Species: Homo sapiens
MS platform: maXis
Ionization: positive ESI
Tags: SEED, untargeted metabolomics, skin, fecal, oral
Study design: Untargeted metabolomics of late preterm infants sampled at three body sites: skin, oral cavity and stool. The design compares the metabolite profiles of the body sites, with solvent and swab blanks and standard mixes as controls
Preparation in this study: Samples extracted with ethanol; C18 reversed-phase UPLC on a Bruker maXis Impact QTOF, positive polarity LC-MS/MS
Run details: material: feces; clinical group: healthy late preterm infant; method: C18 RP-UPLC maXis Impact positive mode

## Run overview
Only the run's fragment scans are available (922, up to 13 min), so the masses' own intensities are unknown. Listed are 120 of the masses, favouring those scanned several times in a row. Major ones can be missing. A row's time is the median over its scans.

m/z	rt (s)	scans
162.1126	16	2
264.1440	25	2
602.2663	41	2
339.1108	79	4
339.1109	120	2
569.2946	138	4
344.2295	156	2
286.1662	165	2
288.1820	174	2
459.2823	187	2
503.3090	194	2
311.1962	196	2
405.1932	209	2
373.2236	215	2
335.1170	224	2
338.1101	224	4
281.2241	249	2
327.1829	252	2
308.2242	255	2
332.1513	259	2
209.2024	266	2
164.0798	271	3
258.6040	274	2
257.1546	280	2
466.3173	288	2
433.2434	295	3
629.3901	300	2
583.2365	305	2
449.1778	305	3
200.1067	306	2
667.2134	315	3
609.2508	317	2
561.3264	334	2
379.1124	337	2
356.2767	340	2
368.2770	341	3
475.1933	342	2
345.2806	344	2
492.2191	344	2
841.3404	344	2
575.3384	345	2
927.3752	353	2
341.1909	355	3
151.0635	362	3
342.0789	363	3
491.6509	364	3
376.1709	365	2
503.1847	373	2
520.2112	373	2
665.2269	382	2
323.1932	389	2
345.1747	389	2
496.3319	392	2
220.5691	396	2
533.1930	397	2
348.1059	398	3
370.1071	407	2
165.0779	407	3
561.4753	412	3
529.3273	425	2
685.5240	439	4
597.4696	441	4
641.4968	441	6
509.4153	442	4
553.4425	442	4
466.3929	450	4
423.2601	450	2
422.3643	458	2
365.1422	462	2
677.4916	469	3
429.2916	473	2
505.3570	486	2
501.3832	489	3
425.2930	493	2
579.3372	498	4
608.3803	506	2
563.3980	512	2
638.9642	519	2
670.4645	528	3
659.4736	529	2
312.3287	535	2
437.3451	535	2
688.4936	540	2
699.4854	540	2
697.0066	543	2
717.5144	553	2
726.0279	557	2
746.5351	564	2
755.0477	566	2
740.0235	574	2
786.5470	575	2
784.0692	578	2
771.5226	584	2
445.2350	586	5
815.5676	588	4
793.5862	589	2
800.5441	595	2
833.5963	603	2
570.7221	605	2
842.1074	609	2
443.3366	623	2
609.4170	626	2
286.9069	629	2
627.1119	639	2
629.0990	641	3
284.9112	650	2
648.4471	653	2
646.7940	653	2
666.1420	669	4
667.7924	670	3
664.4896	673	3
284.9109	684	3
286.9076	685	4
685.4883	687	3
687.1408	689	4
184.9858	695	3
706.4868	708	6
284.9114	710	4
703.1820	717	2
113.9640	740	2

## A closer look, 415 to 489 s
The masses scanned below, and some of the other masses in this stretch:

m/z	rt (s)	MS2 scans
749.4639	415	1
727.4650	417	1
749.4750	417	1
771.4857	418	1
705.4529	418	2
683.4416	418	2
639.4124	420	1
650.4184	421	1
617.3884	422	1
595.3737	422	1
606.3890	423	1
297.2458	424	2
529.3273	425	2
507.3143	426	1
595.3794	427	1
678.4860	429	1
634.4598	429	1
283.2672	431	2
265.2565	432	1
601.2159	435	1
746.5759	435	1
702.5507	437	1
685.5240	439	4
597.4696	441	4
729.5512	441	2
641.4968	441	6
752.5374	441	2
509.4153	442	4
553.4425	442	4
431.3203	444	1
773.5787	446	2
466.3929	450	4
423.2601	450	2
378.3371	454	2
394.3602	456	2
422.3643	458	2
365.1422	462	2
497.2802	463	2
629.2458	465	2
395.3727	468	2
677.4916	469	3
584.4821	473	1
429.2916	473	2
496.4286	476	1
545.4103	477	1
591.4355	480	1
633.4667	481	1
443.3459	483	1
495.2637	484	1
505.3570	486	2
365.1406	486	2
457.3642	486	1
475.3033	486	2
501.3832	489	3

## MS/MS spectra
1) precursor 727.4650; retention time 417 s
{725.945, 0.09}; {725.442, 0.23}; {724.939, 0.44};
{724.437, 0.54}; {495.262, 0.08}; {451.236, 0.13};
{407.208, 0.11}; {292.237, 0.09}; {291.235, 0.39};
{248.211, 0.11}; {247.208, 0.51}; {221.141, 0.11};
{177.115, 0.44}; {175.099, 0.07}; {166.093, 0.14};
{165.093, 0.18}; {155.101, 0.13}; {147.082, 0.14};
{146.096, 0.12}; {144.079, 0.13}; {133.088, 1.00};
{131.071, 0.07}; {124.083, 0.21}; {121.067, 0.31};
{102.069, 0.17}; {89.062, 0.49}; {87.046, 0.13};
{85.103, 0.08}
Fragments with one fitting formula: 89.062 C4H9O2+, 87.046 C4H7O2+, 85.103 C6H13+. Possible markers: 89.062 (polyethylene glycol unit). No formula scored well. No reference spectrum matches.

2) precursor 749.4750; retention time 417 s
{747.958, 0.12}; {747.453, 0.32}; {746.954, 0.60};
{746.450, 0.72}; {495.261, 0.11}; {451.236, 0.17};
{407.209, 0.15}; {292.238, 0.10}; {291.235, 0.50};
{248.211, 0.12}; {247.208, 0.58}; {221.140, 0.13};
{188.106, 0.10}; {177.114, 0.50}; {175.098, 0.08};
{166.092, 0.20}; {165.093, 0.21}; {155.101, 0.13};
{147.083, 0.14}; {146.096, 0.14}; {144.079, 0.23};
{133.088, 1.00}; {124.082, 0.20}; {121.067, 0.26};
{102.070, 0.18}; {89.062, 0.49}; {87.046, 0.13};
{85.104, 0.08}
Fragments with one fitting formula: 89.062 C4H9O2+, 87.046 C4H7O2+. Possible markers: 89.062 (polyethylene glycol unit). No formula scored well. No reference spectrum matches.

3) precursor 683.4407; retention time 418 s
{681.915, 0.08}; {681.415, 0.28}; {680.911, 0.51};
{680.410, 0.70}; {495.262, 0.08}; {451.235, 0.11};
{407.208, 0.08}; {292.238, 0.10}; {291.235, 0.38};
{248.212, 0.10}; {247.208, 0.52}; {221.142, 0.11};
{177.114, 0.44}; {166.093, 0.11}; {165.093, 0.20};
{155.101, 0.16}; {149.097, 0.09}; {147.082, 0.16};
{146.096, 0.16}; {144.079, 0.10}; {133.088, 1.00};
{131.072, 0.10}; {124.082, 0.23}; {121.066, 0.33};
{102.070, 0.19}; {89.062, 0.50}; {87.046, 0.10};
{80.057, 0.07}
Ion formula probably C35H64NaO11+. A better scan would help confirm this.
Candidates for C35H64O11 [M+Na]+, with the chance of each: CCCCCCCCCc1ccc(OCCOCCOCCOCCOCCOCCOCCOCCOCCOCCO)cc1: 36% | not listed: 64%
Annotated peaks: 495.262 C24H40NaO9+ | 451.235 C22H36NaO8+ | 407.208 C20H32NaO7+ | 291.235 C19H31O2+ | 247.208 C17H27O+ | 221.142 C10H21O5+ | 177.114 C8H17O4+ | 165.093 C10H13O2+ | 149.097 C10H13O+ | 147.082 C10H11O+ | 133.088 C6H13O3+ | 131.072 C6H11O3+ | 121.066 C8H9O+ | 89.062 C4H9O2+ | 87.046 C4H7O2+

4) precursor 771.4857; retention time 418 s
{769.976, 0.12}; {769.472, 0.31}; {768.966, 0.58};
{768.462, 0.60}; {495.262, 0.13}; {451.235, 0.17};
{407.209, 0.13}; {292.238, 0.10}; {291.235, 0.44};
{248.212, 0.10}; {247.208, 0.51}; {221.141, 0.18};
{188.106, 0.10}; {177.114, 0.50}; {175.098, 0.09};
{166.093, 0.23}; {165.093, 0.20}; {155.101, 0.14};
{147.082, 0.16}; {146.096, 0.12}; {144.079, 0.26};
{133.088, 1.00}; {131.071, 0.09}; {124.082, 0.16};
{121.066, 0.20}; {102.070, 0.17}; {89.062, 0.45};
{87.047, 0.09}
Fragments with one fitting formula: 89.062 C4H9O2+. Possible markers: 89.062 (polyethylene glycol unit). No formula scored well. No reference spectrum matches.

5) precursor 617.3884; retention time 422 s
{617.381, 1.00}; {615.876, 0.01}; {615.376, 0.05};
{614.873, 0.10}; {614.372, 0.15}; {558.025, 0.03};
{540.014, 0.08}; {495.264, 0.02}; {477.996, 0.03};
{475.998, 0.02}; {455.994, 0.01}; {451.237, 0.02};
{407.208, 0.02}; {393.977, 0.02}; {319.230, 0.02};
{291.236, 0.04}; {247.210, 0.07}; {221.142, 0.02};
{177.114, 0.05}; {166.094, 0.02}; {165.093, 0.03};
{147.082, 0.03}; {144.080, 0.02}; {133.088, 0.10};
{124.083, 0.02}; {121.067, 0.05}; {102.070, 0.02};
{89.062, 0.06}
Fragments with one fitting formula: 89.062 C4H9O2+. Possible markers: 89.062 (polyethylene glycol unit). No formula scored well. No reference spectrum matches.

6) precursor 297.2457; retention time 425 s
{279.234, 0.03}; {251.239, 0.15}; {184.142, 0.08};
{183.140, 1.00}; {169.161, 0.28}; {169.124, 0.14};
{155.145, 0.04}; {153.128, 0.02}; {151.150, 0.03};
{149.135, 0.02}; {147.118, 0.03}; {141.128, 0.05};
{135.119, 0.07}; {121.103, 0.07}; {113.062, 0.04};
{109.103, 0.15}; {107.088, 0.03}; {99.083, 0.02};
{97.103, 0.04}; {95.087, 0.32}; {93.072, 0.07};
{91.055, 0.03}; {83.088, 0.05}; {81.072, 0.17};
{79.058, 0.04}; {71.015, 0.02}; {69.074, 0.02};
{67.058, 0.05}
Ion formula probably C18H33O3+.
Annotated peaks: 251.239 C17H31O+ (loss of CH2O2) | 183.140 C11H19O2+ | 169.161 C11H21O+ | 169.124 C10H17O2+ | 155.145 C10H19O+ | 141.128 C9H17O+ | 135.119 C10H15+ | 121.103 C9H13+ | 113.062 C6H9O2+ | 109.103 C8H13+ | 97.103 C7H13+ | 95.087 C7H11+ | 81.072 C6H9+

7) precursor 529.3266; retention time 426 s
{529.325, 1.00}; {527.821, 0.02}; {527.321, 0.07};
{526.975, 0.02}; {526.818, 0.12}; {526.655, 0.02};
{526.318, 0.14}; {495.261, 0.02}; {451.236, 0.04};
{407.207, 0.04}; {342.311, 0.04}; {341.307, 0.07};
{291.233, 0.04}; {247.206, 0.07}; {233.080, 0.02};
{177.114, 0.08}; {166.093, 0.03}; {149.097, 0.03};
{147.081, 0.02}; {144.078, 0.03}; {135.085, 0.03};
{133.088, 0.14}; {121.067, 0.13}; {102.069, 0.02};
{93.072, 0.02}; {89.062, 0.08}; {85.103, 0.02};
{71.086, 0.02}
Composition C26H51NaO7P+; not identified further. This ion alone may not settle the call.
Annotated peaks: 529.325 precursor | 341.307 C21H41O3+ | 149.097 C10H13O+ | 147.081 C10H11O+ | 121.067 C8H9O+ | 93.072 C7H9+ | 85.103 C6H13+ | 71.086 C5H11+

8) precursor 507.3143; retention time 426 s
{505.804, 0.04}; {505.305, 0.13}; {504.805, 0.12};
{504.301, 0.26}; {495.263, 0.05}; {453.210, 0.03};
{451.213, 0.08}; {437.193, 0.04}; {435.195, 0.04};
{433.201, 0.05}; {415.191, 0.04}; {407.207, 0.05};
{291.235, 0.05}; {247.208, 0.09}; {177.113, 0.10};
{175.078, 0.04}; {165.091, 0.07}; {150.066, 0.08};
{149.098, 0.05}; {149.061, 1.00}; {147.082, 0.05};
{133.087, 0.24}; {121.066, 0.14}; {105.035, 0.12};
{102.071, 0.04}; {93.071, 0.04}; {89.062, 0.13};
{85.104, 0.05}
Fragments with one fitting formula: 89.062 C4H9O2+. Formula candidates: C25H47O10+, score 0.15. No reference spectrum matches.

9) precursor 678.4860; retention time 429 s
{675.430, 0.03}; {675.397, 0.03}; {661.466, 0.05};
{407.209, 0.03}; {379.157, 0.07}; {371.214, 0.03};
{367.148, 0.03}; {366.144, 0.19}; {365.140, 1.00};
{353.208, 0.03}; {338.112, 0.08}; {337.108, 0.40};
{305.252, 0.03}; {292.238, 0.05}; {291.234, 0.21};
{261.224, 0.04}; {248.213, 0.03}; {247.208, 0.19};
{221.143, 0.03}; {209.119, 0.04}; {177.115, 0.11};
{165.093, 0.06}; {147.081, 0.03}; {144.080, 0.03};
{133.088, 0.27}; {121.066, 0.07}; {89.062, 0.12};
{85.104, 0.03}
Ion formula probably C35H68NO11+. This ion alone may not settle the call.

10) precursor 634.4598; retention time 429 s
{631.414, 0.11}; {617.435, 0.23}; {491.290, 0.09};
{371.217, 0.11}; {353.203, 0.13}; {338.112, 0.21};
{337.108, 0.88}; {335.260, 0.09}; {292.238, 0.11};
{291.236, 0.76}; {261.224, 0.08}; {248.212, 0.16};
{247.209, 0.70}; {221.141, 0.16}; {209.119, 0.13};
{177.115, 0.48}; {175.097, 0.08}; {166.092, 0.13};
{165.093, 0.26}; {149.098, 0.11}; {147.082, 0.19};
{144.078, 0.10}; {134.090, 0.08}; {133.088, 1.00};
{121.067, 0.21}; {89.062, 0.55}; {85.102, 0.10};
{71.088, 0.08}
[M+NH4]+ of C33H60O10; best candidate, uncertain: Nonoxynol-9, CCCCCCCCCc1ccc(OCCOCCOCCOCCOCCOCCOCCOCCOCCO)cc1. This ion alone may not settle the call.
Annotated peaks: 617.435 C33H61O10+ (loss of NH3) | 491.290 C24H43O10+ | 335.260 C21H35O3+ | 291.236 C19H31O2+ | 261.224 C18H29O+ | 247.209 C17H27O+ | 221.141 C10H21O5+ | 209.119 C12H17O3+ | 177.115 C8H17O4+ | 175.097 C8H15O4+ | 165.093 C10H13O2+ | 149.098 C10H13O+ | 147.082 C10H11O+ | 133.088 C6H13O3+ | 121.067 C8H9O+ | 89.062 C4H9O2+ | 85.102 C6H13+

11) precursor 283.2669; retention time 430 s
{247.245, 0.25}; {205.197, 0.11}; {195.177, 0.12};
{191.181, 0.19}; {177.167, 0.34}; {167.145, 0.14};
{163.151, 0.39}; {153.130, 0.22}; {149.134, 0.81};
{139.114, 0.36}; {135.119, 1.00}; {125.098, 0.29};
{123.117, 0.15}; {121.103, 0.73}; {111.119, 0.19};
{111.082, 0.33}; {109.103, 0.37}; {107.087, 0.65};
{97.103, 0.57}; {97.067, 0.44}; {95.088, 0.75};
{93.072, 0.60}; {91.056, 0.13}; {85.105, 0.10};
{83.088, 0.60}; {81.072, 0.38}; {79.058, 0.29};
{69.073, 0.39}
C18H35O2+; most likely C18H34O2 as [M+H]+. No structure assigned. Likely class: Fatty Acyls.
Annotated peaks: 247.245 C18H31+ (loss of 2 H2O) | 205.197 C15H25+ | 195.177 C13H23O+ (loss of C5H12O) | 167.145 C11H19O+ | 153.130 C10H17O+ | 149.134 C11H17+ | 139.114 C9H15O+ | 135.119 C10H15+ | 125.098 C8H13O+ | 123.117 C9H15+ | 121.103 C9H13+ | 111.082 C7H11O+ | 109.103 C8H13+ | 107.087 C8H11+ | 97.103 C7H13+ | 97.067 C6H9O+ | 95.088 C7H11+ | 93.072 C7H9+ | 91.056 C7H7+ | 81.072 C6H9+

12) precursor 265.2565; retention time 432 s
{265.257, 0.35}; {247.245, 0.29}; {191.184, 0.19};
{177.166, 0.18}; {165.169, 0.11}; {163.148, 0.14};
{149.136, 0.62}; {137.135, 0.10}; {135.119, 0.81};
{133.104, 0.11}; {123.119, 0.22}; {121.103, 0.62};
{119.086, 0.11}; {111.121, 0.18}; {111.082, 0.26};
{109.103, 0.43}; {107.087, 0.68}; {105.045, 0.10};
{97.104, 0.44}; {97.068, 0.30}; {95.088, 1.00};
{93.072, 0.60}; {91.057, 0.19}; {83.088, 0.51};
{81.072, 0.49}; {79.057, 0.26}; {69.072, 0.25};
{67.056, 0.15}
Comes out with scan 11, and the two masses fit one molecule, C18H34O2, as [M+H]+ there and [M+H-H2O]+ here. Going by this scan only: Mass differences fit H2O to 247.245. Fragments with one fitting formula: 137.135 C10H17+, 135.119 C10H15+, 123.119 C9H15+, 121.103 C9H13+, 109.103 C8H13+, 107.087 C8H11+, 95.088 C7H11+, 83.088 C6H11+, 67.056 C5H7+. No formula scored well. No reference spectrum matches.

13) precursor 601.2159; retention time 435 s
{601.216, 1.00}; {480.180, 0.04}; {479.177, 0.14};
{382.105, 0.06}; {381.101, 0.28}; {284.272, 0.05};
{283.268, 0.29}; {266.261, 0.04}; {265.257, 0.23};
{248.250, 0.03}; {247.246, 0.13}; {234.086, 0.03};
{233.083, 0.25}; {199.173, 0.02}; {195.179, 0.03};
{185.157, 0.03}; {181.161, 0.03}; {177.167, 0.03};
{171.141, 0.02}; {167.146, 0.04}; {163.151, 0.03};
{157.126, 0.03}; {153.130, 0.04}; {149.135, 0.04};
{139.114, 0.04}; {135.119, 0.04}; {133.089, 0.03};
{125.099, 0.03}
No formula scored well. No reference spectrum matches.

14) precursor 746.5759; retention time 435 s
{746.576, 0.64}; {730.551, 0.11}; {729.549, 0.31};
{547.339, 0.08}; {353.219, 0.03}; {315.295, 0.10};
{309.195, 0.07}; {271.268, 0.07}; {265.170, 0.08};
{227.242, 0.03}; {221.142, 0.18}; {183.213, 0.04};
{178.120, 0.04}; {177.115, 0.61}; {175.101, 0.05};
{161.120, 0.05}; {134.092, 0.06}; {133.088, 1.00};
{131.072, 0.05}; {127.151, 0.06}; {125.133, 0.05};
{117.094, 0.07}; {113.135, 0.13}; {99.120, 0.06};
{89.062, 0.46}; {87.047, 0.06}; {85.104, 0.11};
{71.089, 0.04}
Mass differences fit NH3 to 729.549. Fragments with one fitting formula: 113.135 C8H17+. No formula scored well. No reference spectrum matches.

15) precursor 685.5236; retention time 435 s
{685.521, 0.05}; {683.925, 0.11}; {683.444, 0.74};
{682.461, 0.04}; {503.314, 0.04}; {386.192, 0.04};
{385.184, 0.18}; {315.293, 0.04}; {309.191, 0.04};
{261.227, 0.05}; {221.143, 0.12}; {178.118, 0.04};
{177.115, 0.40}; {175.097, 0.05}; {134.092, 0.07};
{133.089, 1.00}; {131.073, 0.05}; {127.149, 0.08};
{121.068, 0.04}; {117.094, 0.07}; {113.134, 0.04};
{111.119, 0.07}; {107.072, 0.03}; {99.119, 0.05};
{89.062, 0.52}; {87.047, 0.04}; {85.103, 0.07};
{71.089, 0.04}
Fragments with one fitting formula: 127.149 C9H19+, 85.103 C6H13+. No formula scored well. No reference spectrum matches.

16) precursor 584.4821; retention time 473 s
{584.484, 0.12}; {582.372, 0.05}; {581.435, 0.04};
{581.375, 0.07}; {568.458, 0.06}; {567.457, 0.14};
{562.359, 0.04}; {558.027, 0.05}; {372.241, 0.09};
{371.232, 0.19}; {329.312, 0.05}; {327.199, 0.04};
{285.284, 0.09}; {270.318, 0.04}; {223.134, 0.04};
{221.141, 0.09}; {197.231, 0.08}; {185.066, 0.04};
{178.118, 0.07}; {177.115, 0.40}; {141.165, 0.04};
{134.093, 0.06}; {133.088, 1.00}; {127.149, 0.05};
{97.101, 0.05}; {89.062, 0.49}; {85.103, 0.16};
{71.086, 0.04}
Mass differences fit NH3 to 567.457. Fragments with one fitting formula: 89.062 C4H9O2+, 85.103 C6H13+. Possible markers: 89.062 (polyethylene glycol unit). No formula scored well. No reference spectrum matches.

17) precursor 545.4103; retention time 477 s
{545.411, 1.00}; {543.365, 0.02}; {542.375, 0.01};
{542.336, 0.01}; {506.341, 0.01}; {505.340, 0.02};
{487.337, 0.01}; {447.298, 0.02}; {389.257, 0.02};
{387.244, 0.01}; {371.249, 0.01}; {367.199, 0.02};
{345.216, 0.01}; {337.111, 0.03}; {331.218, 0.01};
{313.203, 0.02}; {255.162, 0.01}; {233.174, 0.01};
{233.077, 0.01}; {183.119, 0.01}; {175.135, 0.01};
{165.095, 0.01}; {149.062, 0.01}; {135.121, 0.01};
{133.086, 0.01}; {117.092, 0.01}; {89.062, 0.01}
Ion formula probably C28H58NaO8+. This ion alone may not settle the call.

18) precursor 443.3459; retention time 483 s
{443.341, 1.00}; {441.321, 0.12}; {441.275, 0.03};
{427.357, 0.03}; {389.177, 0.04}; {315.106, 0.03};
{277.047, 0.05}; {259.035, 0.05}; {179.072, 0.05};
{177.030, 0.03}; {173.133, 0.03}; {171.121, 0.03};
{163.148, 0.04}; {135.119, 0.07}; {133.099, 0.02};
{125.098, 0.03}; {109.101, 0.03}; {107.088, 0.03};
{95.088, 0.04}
Fragments with one fitting formula: 135.119 C10H15+, 95.088 C7H11+. No formula scored well. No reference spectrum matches.

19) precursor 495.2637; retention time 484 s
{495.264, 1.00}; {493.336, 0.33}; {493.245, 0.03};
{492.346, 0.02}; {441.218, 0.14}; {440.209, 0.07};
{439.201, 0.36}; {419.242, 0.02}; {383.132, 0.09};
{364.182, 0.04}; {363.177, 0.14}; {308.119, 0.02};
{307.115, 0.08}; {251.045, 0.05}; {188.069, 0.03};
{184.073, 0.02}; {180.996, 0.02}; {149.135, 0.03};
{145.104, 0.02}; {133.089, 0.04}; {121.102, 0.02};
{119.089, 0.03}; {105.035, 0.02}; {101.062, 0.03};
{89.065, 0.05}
C30H40O4P+; most likely C30H39O4P as [M+H]+. No structure assigned. A better scan would help confirm this.
Candidates for C30H39O4P [M+H]+, with the chance of each: tris(4-tert-butylphenyl) phosphate, CC(C)(C)c1ccc(OP(=O)(Oc2ccc(C(C)(C)C)cc2)Oc2ccc(C(C)(C)C)cc2)cc1: 33% | tris[4-(2-methylpropyl)phenyl] phosphate, CC(C)Cc1ccc(OP(=O)(Oc2ccc(CC(C)C)cc2)Oc2ccc(CC(C)C)cc2)cc1: 10% | not listed: 57%
Annotated peaks: 495.264 precursor | 441.218 C26H34O4P+ (loss of C4H6) | 439.201 C26H32O4P+ (loss of C4H8) | 149.135 C11H17+ | 121.102 C9H13+ | 105.035 C7H5O+

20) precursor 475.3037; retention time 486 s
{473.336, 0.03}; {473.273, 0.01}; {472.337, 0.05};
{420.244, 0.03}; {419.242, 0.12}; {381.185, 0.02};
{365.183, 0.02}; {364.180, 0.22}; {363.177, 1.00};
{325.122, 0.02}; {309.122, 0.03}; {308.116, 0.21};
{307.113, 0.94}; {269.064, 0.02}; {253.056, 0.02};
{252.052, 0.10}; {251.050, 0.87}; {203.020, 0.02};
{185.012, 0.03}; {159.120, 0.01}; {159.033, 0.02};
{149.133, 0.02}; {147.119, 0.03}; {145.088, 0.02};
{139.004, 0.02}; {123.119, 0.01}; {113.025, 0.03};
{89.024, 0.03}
[M+H]+ of C28H43O4P; best candidate, uncertain: bis(2,4-ditert-butylphenyl) hydrogen phosphate, CC(C)(C)c1ccc(OP(=O)(O)Oc2ccc(C(C)(C)C)cc2C(C)(C)C)c(C(C)(C)C)c1. Likely class: Organic phosphoric acids and derivatives. A better scan would help confirm this.
Candidates for C28H43O4P [M+H]+, with the chance of each: bis(2,4-ditert-butylphenyl) hydrogen phosphate, CC(C)(C)c1ccc(OP(=O)(O)Oc2ccc(C(C)(C)C)cc2C(C)(C)C)c(C(C)(C)C)c1: 51% | not listed: 49%
Annotated peaks: 363.177 C20H28O4P+ | 307.113 C16H20O4P+

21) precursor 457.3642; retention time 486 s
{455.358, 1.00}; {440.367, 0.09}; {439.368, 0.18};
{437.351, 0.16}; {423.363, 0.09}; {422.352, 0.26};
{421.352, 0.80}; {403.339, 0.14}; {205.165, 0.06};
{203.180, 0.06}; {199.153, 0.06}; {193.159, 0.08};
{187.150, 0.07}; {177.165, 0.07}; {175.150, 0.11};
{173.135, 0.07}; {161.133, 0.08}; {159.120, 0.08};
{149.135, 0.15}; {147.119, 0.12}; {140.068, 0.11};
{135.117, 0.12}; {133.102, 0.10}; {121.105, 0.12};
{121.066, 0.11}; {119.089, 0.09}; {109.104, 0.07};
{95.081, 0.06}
Ion formula probably C30H47O3+. What was isolated is the M+2 isotope of that ion.

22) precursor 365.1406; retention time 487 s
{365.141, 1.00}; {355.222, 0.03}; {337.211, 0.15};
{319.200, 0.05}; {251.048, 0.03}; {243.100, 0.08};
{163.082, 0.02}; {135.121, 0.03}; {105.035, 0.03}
Composition C20H22NaO5+; not identified further. A better scan would help confirm this.

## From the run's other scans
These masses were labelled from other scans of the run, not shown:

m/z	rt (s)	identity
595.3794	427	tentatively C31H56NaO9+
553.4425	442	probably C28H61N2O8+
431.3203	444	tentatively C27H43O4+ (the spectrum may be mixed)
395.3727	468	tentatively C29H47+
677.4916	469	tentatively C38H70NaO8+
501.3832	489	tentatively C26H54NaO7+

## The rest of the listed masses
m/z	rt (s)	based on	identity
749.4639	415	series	probably an ethoxylated polymer, one of a series with steps of C2H4O
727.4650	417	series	probably an ethoxylated polymer, one of a series with steps of C2H4O
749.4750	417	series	probably an ethoxylated polymer, one of a series with steps of C2H4O
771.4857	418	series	probably an ethoxylated polymer, one of a series with steps of C2H4O
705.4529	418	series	probably an ethoxylated polymer, one of a series with steps of C2H4O
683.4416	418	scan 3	tentatively C35H64NaO11+, in a PEG-type series, so probably a contaminant
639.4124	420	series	probably an ethoxylated polymer, one of a series with steps of C2H4O
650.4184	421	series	probably an ethoxylated polymer, one of a series with steps of C2H4O
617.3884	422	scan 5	not assigned
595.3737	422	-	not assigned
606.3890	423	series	probably an ethoxylated polymer, one of a series with steps of C2H4O
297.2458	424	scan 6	tentatively C18H33O3+
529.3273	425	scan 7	probably C26H51NaO7P+
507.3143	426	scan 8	not assigned
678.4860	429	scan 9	tentatively C35H68NO11+
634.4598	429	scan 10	tentatively Nonoxynol-9, C33H60O10 [M+NH4]+, usually a lab contaminant
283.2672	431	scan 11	probably C18H34O2 [M+H]+
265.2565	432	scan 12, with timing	probably [M+H-H2O]+ of the molecule that gives 283.2672 (C18H34O2)
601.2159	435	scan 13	not assigned
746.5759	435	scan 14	not assigned
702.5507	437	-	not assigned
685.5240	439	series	probably an ethoxylated polymer, one of a series with steps of C2H4O
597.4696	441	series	probably an ethoxylated polymer, one of a series with steps of C2H4O
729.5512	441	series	probably an ethoxylated polymer, one of a series with steps of C2H4O
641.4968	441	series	probably an ethoxylated polymer, one of a series with steps of C2H4O
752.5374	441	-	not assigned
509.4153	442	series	probably an ethoxylated polymer, one of a series with steps of C2H4O
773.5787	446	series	probably an ethoxylated polymer, one of a series with steps of C2H4O
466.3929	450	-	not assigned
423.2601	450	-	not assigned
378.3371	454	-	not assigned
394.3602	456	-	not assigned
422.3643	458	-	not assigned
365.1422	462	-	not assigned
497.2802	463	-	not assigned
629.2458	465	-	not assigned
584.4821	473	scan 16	not assigned
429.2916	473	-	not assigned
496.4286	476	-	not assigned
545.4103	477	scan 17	tentatively C28H58NaO8+
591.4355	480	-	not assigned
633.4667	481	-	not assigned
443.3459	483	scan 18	not assigned
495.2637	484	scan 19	probably C30H39O4P [M+H]+
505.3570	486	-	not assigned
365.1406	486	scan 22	probably C20H22NaO5+
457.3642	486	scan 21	perhaps an isotope peak of C30H47O3+
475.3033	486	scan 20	tentatively bis(2,4-ditert-butylphenyl) hydrogen phosphate, C28H43O4P [M+H]+, usually a lab contaminant

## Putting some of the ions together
- At 431 s, 2 masses probably come from one molecule, C18H34O2: 283.2672 [M+H]+ and 265.2565 [M+H-H2O]+.